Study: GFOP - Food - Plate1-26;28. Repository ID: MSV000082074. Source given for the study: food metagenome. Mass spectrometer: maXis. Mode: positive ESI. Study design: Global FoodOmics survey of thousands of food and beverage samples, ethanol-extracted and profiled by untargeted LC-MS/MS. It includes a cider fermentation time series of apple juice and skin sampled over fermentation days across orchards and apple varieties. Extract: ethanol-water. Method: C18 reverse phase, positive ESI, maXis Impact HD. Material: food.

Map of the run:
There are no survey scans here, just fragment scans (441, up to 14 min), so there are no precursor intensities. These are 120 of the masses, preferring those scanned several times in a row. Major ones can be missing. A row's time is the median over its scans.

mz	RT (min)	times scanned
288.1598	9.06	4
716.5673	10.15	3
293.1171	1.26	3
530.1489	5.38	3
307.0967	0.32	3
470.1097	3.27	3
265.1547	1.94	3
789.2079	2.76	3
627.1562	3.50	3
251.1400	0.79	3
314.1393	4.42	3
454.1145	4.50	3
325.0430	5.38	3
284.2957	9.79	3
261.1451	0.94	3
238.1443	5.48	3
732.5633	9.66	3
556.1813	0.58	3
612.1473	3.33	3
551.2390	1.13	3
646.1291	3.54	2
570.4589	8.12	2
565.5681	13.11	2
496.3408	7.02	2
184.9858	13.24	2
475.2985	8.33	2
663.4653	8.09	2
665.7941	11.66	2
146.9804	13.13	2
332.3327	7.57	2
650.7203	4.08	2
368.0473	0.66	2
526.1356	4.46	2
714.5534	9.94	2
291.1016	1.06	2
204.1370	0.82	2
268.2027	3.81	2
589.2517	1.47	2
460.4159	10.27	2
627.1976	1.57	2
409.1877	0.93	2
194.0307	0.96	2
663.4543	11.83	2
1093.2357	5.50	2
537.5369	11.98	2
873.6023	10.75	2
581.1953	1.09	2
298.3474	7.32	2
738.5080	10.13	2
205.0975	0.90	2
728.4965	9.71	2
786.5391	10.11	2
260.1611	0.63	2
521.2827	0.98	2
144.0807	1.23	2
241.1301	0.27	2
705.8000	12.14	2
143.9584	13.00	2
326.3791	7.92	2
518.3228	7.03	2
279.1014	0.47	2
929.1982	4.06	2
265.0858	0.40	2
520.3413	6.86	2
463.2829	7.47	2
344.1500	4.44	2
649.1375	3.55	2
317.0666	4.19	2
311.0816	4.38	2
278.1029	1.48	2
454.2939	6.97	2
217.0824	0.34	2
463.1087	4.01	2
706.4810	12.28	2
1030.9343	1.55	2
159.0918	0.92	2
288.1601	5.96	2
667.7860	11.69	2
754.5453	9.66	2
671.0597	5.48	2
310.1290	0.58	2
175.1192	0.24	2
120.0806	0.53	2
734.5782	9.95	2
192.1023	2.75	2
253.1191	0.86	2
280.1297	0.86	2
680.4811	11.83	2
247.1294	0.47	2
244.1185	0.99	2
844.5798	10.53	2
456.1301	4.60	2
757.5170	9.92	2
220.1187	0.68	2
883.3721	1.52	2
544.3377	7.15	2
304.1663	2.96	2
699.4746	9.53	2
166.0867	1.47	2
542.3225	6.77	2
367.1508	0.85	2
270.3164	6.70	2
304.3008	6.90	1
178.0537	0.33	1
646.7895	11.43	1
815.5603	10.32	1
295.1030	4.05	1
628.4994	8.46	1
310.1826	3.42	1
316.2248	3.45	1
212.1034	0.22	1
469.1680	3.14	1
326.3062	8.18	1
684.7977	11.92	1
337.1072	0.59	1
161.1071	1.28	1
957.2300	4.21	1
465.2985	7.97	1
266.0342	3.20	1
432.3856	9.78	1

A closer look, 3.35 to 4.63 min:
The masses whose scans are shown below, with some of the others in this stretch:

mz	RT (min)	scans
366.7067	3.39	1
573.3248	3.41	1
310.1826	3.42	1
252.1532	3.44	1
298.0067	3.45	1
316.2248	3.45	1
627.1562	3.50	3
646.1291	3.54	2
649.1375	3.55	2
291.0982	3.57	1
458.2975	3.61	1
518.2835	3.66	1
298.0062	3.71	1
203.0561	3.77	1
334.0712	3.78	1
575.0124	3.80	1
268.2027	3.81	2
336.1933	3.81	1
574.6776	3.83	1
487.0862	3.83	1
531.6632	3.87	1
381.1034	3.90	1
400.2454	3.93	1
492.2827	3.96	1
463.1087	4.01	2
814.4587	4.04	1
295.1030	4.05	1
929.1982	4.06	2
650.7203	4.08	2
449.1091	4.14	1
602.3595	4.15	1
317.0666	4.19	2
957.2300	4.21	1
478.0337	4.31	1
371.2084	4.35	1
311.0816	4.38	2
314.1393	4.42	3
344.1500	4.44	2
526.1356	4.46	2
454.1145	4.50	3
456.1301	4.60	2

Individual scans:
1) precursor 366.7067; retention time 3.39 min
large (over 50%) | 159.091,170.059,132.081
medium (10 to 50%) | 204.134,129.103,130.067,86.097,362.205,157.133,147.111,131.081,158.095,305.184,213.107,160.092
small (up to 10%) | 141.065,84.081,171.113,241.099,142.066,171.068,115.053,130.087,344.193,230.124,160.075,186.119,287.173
By mass alone: 157.133 C8H17N2O+, 131.081 C5H11N2O2+, 129.103 C6H13N2O+, 84.081 C5H10N+. Formula: undetermined. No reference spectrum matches.

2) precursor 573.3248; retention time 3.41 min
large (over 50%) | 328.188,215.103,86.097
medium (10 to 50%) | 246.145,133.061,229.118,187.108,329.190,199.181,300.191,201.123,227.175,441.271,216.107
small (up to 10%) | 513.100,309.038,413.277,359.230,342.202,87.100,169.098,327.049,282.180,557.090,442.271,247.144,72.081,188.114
Likely formula C25H44N6O9 ([M+H]+, ion C25H45N6O9+).
Fragment ions: 441.271 = C21H37N4O6+ | 342.202 = C16H28N3O5+ | 328.188 = C15H26N3O5+ | 309.038 = C17H9O6+ | 300.191 = C14H26N3O4+ | 247.144 = C14H19N2O2+ | 246.145 = C10H20N3O4+ | 229.118 = C10H17N2O4+ | 227.175 = C12H23N2O2+ | 201.123 = C9H17N2O3+ | 199.181 = C11H23N2O+ | 187.108 = C8H15N2O3+ | 133.061 = C4H9N2O3+ | 86.097 = C5H12N+ | 72.081 = C4H10N+
Ranked candidates for C25H44N6O9 [M+H]+: CCC(C)C(NC(=O)C(NC(=O)C(N)CC(=O)O)C(C)C)C(=O)NC(C(=O)NCC(=O)NCC(=O)O)C(C)CC (in silico), p=0.10 | CC(C)CC(N)C(=O)NC(CC(C)C)C(=O)NC(CC(=O)O)C(=O)NC(C(=O)NCC(=O)NCC(=O)O)C(C)C, p=0.10 | CC(C)CC(N)C(=O)NC(CC(N)=O)C(=O)NC(C(=O)NC(CCC(=O)O)C(=O)NC(C(=O)O)C(C)C)C(C)C, p=0.03 | CCC(C)C(NC(=O)C(CC(=O)O)NC(=O)C(N)C(C)C)C(=O)NC(CC(N)=O)C(=O)NC(CC(C)C)C(=O)O (in silico), p=0.03 | other, p=0.74

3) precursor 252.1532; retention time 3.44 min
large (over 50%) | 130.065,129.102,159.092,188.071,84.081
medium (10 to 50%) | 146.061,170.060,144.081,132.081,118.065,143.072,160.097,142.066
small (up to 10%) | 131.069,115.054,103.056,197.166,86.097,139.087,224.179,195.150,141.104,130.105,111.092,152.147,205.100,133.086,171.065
By mass alone: 129.102 C6H13N2O+, 118.065 C8H8N+, 86.097 C5H12N+, 84.081 C5H10N+. Possible markers: 84.081 (lysine or pipecolate immonium). Formula: undetermined. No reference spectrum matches.

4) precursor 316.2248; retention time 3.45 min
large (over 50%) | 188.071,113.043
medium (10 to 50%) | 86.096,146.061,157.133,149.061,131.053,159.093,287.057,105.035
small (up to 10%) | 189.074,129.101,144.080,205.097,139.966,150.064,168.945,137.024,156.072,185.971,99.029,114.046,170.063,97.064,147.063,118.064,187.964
Best ion formula, uncertain: C15H30N3O4+. This scan alone may not settle the call. Much of the strong signal is not assigned to this ion.

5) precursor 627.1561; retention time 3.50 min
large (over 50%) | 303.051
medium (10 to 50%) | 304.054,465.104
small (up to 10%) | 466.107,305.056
The ion is C27H31O17+.

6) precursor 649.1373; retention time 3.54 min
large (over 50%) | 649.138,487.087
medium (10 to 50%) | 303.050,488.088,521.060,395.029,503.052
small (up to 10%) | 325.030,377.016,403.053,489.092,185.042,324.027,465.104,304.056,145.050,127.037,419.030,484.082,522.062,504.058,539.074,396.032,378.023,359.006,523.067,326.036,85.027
[M+Na]+ of C27H30O17; a weak lead is q-Gal-glu, O=c1c(OC2OC(CO)C(O)C(O)C2O)c(-c2ccc(O)c(O)c2)oc2cc(OC3OC(CO)C(O)C(O)C3O)cc(O)c12 or something close to it. Class: Flavonoids.
Fragment ions: 649.138 = C27H30NaO17+ (precursor) | 487.087 = C23H19O12+ | 419.030 = C11H15O17+ | 303.050 = C15H11O7+ | 185.042 = C6H10NaO5+ | 145.050 = C6H9O4+ | 127.037 = C4H8NaO3+
Ranked candidates for C27H30O17 [M+Na]+: q-Gal-glu, O=c1c(OC2OC(CO)C(O)C(O)C2O)c(-c2ccc(O)c(O)c2)oc2cc(OC3OC(CO)C(O)C(O)C3O)cc(O)c12, p=0.10 | other, p=0.90

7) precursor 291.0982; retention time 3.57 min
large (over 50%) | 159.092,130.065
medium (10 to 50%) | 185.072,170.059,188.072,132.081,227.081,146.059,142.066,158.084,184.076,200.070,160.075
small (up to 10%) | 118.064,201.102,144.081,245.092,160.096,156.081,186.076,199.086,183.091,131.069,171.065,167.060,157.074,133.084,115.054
[M+H]+ of C14H14N2O5; best candidate, uncertain: Malonyltryptophan, O=C(O)CC(=O)NC(Cc1c[nH]c2ccccc12)C(=O)O. Class: Carboxylic acids and derivatives.
Fragment ions: 245.092 = C13H13N2O3+ (loss of CH2O2) | 227.081 = C13H11N2O2+ (loss of CH2O2 + H2O) | 201.102 = C12H13N2O+ (loss of C2H2O4) | 199.086 = C12H11N2O+ (loss of C2H4O4) | 185.072 = C11H9N2O+ | 184.076 = C12H10NO+ | 183.091 = C12H11N2+ | 170.059 = C11H8NO+ | 167.060 = C11H7N2+ | 160.075 = C10H10NO+ | 159.092 = C10H11N2+ | 158.084 = C10H10N2+• | 156.081 = C11H10N+ | 146.059 = C9H8NO+ | 144.081 = C10H10N+ | 142.066 = C10H8N+ | 132.081 = C9H10N+ | 130.065 = C9H8N+
Ranked candidates for C14H14N2O5 [M+H]+: Malonyltryptophan, O=C(O)CC(=O)NC(Cc1c[nH]c2ccccc12)C(=O)O, p=0.67 | other, p=0.33

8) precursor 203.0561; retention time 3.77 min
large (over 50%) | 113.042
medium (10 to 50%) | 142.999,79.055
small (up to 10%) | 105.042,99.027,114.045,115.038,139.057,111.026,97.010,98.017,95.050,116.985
Best ion formula, uncertain: C8H11O6+. Possibly formed in the source. Much of the strong signal is not assigned to this ion.

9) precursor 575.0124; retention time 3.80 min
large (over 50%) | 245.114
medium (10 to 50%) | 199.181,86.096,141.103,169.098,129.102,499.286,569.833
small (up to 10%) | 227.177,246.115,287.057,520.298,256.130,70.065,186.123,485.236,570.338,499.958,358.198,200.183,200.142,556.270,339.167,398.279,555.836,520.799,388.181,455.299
By mass alone: 169.098 C8H13N2O2+, 129.102 C6H13N2O+, 86.096 C5H12N+, 70.065 C4H8N+. Possible markers: 86.096 (leucine or isoleucine immonium). Formula: undetermined. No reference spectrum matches.

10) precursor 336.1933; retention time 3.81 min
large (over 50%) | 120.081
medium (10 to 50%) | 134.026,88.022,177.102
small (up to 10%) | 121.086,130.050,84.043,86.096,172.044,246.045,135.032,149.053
Likely formula C17H25N3O4 ([M+H]+, ion C17H26N3O4+). This scan alone may not settle the call.
Fragment ions: 177.102 = C10H13N2O+ | 130.050 = C5H8NO3+ | 120.081 = C8H10N+ | 86.096 = C5H12N+
Ranked candidates for C17H25N3O4 [M+H]+: Gly-Leu-Phe, CC(C)CC(NC(=O)CN)C(=O)NC(Cc1ccccc1)C(=O)O, p=0.12 | Phe-Gly-Ile, CCC(C)C(NC(=O)CNC(=O)C(N)Cc1ccccc1)C(=O)O, p=0.07 | Leu-Gly-Phe, CC(C)CC(N)C(=O)NCC(=O)NC(Cc1ccccc1)C(=O)O, p=0.05 | Phe-Gly-Leu, CC(C)CC(NC(=O)CNC(=O)C(N)Cc1ccccc1)C(=O)O, p=0.04 | Phe-Ile-Gly, CCC(C)C(NC(=O)C(N)Cc1ccccc1)C(=O)NCC(=O)O, p=0.04 | other, p=0.68

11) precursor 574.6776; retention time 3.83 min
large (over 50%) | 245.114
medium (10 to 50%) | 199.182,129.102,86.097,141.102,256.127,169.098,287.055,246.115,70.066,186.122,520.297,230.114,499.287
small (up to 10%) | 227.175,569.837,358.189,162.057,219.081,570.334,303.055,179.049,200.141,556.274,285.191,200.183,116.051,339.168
By mass alone: 169.098 C8H13N2O2+, 141.102 C7H13N2O+, 129.102 C6H13N2O+, 86.097 C5H12N+. Possible markers: 86.097 (leucine or isoleucine immonium). Formula: undetermined. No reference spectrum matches.

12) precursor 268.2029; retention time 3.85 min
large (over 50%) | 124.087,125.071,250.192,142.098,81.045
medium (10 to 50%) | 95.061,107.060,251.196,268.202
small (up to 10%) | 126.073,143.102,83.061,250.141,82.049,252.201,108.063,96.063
[M+H]+ of C14H25N3O2; best candidate, uncertain: CCCCCCCC(=O)NC(CO)Cc1cnc[nH]1. Class: Fatty Acyls.
Fragment ions: 268.202 = C14H26N3O2+ (precursor) | 250.192 = C14H24N3O+ (loss of H2O) | 142.098 = C6H12N3O+ | 125.071 = C6H9N2O+ | 124.087 = C6H10N3+ | 107.060 = C6H7N2+ | 95.061 = C5H7N2+ | 81.045 = C4H5N2+
Ranked candidates for C14H25N3O2 [M+H]+: CCCCCCCC(=O)NC(CO)Cc1cnc[nH]1, p=0.64 | other, p=0.36

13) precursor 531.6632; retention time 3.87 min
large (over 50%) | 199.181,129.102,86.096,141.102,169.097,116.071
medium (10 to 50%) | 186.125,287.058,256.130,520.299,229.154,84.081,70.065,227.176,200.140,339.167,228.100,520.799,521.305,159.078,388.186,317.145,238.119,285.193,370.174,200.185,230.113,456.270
By mass alone: 169.097 C8H13N2O2+, 141.102 C7H13N2O+, 129.102 C6H13N2O+, 116.071 C5H10NO2+, 86.096 C5H12N+, 84.081 C5H10N+, 70.065 C4H8N+. Possible markers: 86.096 (leucine or isoleucine immonium), 84.081 (lysine or pipecolate immonium), 70.065 (proline immonium). Formula: undetermined. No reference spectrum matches.

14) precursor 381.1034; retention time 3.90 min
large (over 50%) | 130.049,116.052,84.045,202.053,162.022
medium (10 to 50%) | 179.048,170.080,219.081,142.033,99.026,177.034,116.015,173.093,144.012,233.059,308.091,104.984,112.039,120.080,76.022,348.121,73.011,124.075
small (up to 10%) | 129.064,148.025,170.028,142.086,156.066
By mass alone: 142.086 C7H12NO2+, 124.075 C7H10NO+, 84.045 C4H6NO+. Possible markers: 84.045 (glutamate or glutamine fragment). Formula: undetermined. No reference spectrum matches.

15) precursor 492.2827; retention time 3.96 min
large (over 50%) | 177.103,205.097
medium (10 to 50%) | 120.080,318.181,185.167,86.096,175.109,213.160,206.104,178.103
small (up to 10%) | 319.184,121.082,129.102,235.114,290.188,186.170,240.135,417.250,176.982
Best ion formula, uncertain: C24H38N5O6+.
Fragment ions: 318.181 = C17H24N3O3+ | 213.160 = C11H21N2O2+ | 206.104 = C9H12N5O+ | 205.097 = C11H13N2O2+ | 177.103 = C10H13N2O+ | 129.102 = C6H13N2O+ | 120.080 = C8H10N+ | 86.096 = C5H12N+
Ranked candidates for C24H37N5O6 [M+H]+: CC(C)CC(NC(=O)CNC(=O)C(N)Cc1ccccc1)C(=O)NCC(=O)NC(C(=O)O)C(C)C (in silico), p=0.07 | CCC(C)C(NC(=O)C(N)C(C)C)C(=O)NC(Cc1ccccc1)C(=O)NCC(=O)NCC(=O)O (in silico), p=0.03 | other, p=0.90

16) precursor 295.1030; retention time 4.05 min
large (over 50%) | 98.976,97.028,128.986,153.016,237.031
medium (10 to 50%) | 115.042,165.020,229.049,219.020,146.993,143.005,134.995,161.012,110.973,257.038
The ion is C11H19O9+. This scan alone may not settle the call. Much of the strong signal is not assigned to this ion.

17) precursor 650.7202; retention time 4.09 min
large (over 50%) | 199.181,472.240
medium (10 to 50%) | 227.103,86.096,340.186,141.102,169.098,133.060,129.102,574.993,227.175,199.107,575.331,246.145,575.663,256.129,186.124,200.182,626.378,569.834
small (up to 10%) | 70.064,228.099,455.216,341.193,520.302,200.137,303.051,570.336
By mass alone: 141.102 C7H13N2O+, 129.102 C6H13N2O+, 86.096 C5H12N+. Possible markers: 86.096 (leucine or isoleucine immonium). Formula: undetermined. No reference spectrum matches.

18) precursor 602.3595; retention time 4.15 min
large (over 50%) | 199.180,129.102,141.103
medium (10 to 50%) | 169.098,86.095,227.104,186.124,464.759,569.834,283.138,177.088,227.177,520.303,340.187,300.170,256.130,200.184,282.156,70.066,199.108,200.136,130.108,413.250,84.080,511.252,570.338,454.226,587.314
By mass alone: 169.098 C8H13N2O2+, 129.102 C6H13N2O+, 84.080 C5H10N+. Formula: undetermined. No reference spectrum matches.

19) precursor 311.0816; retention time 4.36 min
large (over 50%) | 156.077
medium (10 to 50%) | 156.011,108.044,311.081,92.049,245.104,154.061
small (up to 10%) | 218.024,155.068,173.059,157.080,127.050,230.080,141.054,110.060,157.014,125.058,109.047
[M+H]+ of C12H14N4O4S, probably Sulfadimethoxine, COc1cc(NS(=O)(=O)c2ccc(N)cc2)nc(OC)n1. Class: Benzene and substituted derivatives.
Fragment ions: 311.081 = C12H15N4O4S+ (precursor) | 245.104 = C12H13N4O2+ (loss of H2O2S) | 156.077 = C6H10N3O2+ (*Nc1cc(OC)nc(OC)n1) | 156.011 = C6H6NO2S+ (*S(=O)(=O)c1ccc(N)cc1) | 154.061 = C6H8N3O2+ (*Nc1cc(OC)nc(OC)n1) | 127.050 = C5H7N2O2+ | 108.044 = C6H6NO+ | 92.049 = C6H6N+ (*c1ccc(N)cc1)
Ranked candidates for C12H14N4O4S [M+H]+: Sulfadimethoxine, COc1cc(NS(=O)(=O)c2ccc(N)cc2)nc(OC)n1, p=0.79 | sulphamoprine, COc1cc(OC)nc(NS(=O)(=O)c2ccc(N)cc2)n1, p=0.09 | Sulfadoxine, COc1ncnc(NS(=O)(=O)c2ccc(N)cc2)c1OC, p=0.05 | other, p=0.07

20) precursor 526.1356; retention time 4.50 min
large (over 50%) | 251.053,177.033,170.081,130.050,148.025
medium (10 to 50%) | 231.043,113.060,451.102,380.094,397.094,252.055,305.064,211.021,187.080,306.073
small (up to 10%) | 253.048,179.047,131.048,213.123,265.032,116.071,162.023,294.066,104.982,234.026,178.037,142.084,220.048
Losses from the precursor: C2H5NO2 to 451.102. By mass alone: 170.081 C8H12NO3+, 130.050 C5H8NO3+, 116.071 C5H10NO2+, 113.060 C6H9O2+. Formula: undetermined. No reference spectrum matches.

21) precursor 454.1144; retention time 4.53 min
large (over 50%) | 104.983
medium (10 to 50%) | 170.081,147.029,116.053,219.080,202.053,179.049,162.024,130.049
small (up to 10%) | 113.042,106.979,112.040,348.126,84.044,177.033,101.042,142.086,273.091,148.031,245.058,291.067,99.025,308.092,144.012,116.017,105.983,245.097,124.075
By mass alone: 170.081 C8H12NO3+, 147.029 C5H7O5+, 142.086 C7H12NO2+, 112.040 C5H6NO2+, 84.044 C4H6NO+. Candidate ion formulas, none certain: C18H25NNaO9S+ 0.10. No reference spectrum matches.

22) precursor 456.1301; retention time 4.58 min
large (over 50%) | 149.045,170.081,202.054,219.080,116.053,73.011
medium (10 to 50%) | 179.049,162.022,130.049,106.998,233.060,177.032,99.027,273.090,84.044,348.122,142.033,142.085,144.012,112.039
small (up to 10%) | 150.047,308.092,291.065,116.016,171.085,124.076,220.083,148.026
Best ion formula, uncertain: C16H30N3O6S3+. Class: Carboxylic acids and derivatives.
Fragment ions: 308.092 = C11H22N3OS3+ | 273.090 = C11H17N2O4S+ | 202.054 = C8H12NO3S+ | 170.081 = C8H12NO3+ | 162.022 = C5H8NO3S+ | 148.026 = C5H10NS2+ | 144.012 = C5H6NO2S+ | 142.085 = C7H12NO2+ | 142.033 = C6H8NOS+ | 130.049 = C5H8NO3+ | 124.076 = C7H10NO+ | 116.053 = C5H10NS+ | 116.016 = C4H6NOS+ | 112.039 = C5H6NO2+ | 106.998 = C3H7S2+ | 99.027 = C5H7S+ | 84.044 = C4H6NO+ | 73.011 = C3H5S+

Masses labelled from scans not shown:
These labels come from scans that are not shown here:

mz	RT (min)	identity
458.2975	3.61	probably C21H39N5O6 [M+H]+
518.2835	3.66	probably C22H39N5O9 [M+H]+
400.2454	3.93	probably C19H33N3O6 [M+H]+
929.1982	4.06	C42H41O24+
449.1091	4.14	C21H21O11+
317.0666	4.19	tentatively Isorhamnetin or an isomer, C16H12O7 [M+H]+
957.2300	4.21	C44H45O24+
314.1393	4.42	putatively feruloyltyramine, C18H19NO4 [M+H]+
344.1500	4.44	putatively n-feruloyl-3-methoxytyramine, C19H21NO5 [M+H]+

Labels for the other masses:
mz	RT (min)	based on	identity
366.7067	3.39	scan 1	unknown
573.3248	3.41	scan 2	probably C25H44N6O9 [M+H]+
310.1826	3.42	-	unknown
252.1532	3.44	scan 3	unknown
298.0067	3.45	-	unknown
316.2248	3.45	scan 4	tentatively C15H30N3O4+ (the spectrum may be mixed)
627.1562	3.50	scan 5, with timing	probably [M+H]+ of the molecule that gives 649.1375 (tentatively q-Gal-glu or an isomer)
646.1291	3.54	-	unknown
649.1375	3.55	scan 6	tentatively q-Gal-glu or an isomer, C27H30O17 [M+Na]+
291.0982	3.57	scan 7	tentatively Malonyltryptophan, C14H14N2O5 [M+H]+
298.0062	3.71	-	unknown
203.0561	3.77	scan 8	tentatively C8H11O6+ (the spectrum may be mixed)
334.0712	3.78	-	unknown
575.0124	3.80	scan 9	unknown
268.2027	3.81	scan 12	tentatively CCCCCCCC(=O)NC(CO)Cc1cnc[nH]1, C14H25N3O2 [M+H]+
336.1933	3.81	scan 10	probably C17H25N3O4 [M+H]+
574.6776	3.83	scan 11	unknown
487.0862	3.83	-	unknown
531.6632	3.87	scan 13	unknown
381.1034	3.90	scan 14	unknown
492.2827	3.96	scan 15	tentatively C24H38N5O6+
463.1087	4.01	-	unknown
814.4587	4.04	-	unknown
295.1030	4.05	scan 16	probably C11H19O9+ (the spectrum may be mixed)
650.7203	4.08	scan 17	unknown
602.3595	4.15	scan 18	unknown
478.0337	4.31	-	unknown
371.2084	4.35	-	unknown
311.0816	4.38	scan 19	likely Sulfadimethoxine, C12H14N4O4S [M+H]+, often an added standard
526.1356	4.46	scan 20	unknown
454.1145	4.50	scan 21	unknown
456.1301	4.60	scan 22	tentatively C16H30N3O6S3+

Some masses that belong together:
- At 3.55 min, 2 masses probably come from one molecule, tentatively q-Gal-glu or an isomer (C27H30O17): 649.1375 [M+Na]+ and 627.1562 [M+H]+.